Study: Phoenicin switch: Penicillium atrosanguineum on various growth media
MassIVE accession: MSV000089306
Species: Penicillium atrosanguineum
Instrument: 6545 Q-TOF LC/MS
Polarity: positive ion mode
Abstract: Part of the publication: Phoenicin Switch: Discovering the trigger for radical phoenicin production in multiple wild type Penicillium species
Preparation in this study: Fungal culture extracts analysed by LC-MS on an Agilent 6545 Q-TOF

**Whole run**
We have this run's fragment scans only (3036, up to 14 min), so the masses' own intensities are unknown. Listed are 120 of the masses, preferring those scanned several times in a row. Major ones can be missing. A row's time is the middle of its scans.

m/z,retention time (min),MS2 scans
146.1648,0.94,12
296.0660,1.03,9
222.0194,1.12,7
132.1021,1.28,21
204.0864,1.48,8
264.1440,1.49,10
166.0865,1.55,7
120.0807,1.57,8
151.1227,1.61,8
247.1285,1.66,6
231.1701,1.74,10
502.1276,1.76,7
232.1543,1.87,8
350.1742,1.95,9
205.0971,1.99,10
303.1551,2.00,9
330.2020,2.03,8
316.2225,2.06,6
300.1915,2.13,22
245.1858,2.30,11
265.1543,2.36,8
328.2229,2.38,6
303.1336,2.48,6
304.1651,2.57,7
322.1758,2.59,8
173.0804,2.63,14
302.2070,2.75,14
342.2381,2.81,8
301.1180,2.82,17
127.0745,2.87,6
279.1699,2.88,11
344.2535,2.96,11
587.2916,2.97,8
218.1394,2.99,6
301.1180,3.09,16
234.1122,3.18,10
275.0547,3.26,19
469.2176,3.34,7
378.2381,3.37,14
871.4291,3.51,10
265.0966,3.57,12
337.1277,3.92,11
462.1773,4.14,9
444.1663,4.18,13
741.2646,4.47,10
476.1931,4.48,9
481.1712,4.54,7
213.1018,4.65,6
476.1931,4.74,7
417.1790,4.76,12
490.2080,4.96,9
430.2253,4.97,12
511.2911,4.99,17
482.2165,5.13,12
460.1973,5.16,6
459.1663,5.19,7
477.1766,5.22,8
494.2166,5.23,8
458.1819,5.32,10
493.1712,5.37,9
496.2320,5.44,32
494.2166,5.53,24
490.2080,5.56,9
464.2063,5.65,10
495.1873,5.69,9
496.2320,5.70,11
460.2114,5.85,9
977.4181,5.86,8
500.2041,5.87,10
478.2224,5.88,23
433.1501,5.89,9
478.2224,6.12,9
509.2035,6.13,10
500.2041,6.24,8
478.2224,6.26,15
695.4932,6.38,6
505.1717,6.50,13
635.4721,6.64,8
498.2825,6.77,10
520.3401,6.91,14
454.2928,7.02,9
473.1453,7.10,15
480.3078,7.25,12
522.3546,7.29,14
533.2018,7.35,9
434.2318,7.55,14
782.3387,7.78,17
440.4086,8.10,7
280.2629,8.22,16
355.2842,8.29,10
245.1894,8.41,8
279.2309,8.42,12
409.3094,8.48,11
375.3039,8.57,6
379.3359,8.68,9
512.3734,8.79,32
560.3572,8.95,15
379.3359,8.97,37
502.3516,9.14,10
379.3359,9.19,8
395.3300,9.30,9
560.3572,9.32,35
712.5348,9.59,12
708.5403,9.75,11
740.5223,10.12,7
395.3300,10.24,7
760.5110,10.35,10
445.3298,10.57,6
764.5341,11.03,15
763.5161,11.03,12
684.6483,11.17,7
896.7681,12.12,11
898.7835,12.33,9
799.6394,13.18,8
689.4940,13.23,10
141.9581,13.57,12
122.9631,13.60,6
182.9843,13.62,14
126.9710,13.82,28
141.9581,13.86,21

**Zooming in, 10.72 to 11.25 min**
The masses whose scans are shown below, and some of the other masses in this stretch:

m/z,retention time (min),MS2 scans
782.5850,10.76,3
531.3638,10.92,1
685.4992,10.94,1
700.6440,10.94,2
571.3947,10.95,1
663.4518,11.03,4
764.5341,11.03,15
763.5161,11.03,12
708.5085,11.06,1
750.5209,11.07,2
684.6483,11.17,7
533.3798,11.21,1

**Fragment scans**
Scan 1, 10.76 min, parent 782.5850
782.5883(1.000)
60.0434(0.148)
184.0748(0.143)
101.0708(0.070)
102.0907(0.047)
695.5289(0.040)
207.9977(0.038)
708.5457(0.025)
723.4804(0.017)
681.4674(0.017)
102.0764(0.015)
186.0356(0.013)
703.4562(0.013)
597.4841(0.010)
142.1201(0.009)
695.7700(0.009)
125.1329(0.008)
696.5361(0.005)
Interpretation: Fragments with one fitting formula: 125.1329 C9H17+, 101.0708 C4H9N2O+.

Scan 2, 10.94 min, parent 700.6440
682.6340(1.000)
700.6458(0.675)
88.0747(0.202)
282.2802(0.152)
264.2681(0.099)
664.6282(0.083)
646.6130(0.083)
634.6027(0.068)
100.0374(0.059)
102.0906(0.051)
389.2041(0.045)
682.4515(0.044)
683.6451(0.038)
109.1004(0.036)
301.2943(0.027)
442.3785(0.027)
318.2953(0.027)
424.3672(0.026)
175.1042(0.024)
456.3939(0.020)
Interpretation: A weak lead: Cer 42:0;O5, C42H85NO6, [M+H]+. This scan alone may not settle the call. Estimated probability 0.74.
Peaks:
- 88.0747 C4H10NO+
- 102.0906 C5H12NO+
- 264.2681 C18H34N+
- 282.2802 C18H36NO+
- 646.6130 C42H80NO3+ (loss of 3 H2O)
- 682.6340 C42H84NO5+ (loss of H2O)
- 700.6458 C42H86NO6+ precursor

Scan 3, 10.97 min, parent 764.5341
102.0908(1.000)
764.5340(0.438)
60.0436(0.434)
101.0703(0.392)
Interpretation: Fragments with one fitting formula: 101.0703 C4H9N2O+, 60.0436 C2H6NO+.

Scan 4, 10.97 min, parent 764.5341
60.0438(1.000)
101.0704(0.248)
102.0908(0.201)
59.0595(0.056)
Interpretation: Fragments with one fitting formula: 101.0704 C4H9N2O+, 60.0438 C2H6NO+.

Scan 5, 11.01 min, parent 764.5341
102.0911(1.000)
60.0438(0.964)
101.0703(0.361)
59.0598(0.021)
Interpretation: Fragments with one fitting formula: 102.0911 C5H12NO+, 101.0703 C4H9N2O+, 60.0438 C2H6NO+.

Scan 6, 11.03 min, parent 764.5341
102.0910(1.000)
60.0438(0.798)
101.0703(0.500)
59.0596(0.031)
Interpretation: Fragments with one fitting formula: 101.0703 C4H9N2O+, 60.0438 C2H6NO+.

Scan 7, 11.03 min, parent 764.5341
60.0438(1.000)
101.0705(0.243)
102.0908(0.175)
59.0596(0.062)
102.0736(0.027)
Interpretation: Fragments with one fitting formula: 101.0705 C4H9N2O+, 60.0438 C2H6NO+, 59.0596 C2H7N2+.

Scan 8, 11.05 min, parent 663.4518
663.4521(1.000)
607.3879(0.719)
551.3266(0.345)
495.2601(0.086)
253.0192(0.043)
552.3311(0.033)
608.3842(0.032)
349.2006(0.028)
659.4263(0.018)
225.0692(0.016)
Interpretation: Likely Tris(2,4-di-tert-butylphenyl)phosphate, CC(C)(C)c1ccc(OP(=O)(Oc2ccc(C(C)(C)C)cc2C(C)(C)C)Oc2ccc(C(C)(C)C)cc2C(C)(C)C)c(C(C)(C)C)c1 (C42H63O4P, [M+H]+). Estimated probability 0.77. Likely class: Organic phosphoric acids and derivatives.
Ranked candidates for C42H63O4P [M+H]+:
- Tris(2,4-di-tert-butylphenyl)phosphate, CC(C)(C)c1ccc(OP(=O)(Oc2ccc(C(C)(C)C)cc2C(C)(C)C)Oc2ccc(C(C)(C)C)cc2C(C)(C)C)c(C(C)(C)C)c1 (0.77)
- other (0.23)
Peaks:
- 551.3266 C34H48O4P+ (loss of C8H16)
- 607.3879 C38H56O4P+ (loss of C4H8)
- 663.4521 C42H64O4P+ precursor

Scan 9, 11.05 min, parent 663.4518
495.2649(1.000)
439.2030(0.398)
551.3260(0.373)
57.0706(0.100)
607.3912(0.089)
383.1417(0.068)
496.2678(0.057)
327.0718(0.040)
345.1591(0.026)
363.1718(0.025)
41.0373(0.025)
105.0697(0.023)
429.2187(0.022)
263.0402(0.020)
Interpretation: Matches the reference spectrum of Tris(2,4-di-tert-butylphenyl)phosphate. Formula C42H63O4P, ion [M+H]+, structure CC(C)(C)c1ccc(OP(=O)(Oc2ccc(C(C)(C)C)cc2C(C)(C)C)Oc2ccc(C(C)(C)C)cc2C(C)(C)C)c(C(C)(C)C)c1. Compound class: Organic phosphoric acids and derivatives.
Peaks:
- 383.1417 C22H24O4P+
- 439.2030 C26H32O4P+
- 495.2649 C30H40O4P+ (loss of C12H24)
- 551.3260 C34H48O4P+ (loss of C8H16)
- 607.3912 C38H56O4P+ (loss of C4H8)

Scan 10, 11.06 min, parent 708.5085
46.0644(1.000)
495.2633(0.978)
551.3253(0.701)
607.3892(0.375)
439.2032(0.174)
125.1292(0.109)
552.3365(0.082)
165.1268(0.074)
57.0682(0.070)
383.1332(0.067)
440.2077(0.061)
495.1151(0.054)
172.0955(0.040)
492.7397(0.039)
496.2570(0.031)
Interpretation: Candidate ion formulas, none certain: C46H66N3O3+, score 0.16. Fragments with one fitting formula: 46.0644 C2H8N+.

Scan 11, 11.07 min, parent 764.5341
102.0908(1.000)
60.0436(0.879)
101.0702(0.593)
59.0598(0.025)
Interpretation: Fragments with one fitting formula: 101.0702 C4H9N2O+, 60.0436 C2H6NO+.

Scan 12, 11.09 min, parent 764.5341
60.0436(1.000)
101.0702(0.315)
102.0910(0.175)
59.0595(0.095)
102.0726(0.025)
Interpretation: Fragments with one fitting formula: 101.0702 C4H9N2O+, 60.0436 C2H6NO+.

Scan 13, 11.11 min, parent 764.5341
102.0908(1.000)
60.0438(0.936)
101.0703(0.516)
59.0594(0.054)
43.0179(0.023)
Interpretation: Fragments with one fitting formula: 101.0703 C4H9N2O+, 60.0438 C2H6NO+.

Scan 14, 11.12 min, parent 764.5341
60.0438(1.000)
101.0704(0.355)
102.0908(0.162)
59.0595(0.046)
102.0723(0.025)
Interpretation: Fragments with one fitting formula: 101.0704 C4H9N2O+, 60.0438 C2H6NO+.

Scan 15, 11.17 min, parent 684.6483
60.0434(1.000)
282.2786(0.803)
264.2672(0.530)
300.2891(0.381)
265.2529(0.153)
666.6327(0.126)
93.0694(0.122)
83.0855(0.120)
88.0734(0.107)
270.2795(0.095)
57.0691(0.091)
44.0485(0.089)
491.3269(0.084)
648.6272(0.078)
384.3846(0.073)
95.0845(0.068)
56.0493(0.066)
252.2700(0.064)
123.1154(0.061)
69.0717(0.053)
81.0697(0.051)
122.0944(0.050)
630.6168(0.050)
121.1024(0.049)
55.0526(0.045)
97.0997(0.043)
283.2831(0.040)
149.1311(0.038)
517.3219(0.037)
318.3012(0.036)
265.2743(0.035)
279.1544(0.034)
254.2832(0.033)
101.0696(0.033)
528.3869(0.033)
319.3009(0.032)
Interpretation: Likely formula C42H85NO5 ([M+H]+, ion C42H86NO5+). Estimated probability 0.96. Likely class: Sphingolipids.
Peaks:
- 44.0485 C2H6N+
- 56.0493 C3H6N+
- 57.0691 C4H9+
- 60.0434 C2H6NO+
- 81.0697 C6H9+
- 83.0855 C6H11+
- 93.0694 C7H9+
- 95.0845 C7H11+
- 264.2672 C18H34N+
- 265.2529 C18H33O+
- 270.2795 C17H36NO+
- 282.2786 C18H36NO+
- 300.2891 C18H38NO2+
- 384.3846 C24H50NO2+
- 630.6168 C42H80NO2+ (loss of 3 H2O)
- 648.6272 C42H82NO3+ (loss of 2 H2O)

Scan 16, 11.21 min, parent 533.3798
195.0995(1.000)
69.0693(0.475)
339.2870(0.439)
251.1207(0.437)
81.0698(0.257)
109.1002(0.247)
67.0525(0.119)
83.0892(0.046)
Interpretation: Tentative composition C30H54NaO6+.
Peaks:
- 69.0693 C5H9+
- 81.0698 C6H9+
- 109.1002 C8H13+
- 195.0995 C9H16NaO3+
- 339.2870 C19H40NaO3+ (loss of C11H14O3)

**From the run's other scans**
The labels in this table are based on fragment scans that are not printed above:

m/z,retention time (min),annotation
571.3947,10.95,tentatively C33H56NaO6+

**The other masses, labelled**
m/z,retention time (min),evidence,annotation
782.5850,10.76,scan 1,unassigned
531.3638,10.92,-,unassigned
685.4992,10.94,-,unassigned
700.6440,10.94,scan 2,"tentatively Cer 42:0;O5, C42H85NO6 [M+H]+"
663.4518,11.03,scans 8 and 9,"likely Tris(2,4-di-tert-butylphenyl)phosphate, C42H63O4P [M+H]+, usually a lab contaminant"
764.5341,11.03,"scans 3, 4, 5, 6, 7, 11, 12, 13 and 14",unassigned
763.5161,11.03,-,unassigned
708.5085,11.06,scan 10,unassigned
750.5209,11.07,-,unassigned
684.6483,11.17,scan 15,probably C42H85NO5 [M+H]+
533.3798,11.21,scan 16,tentatively C30H54NaO6+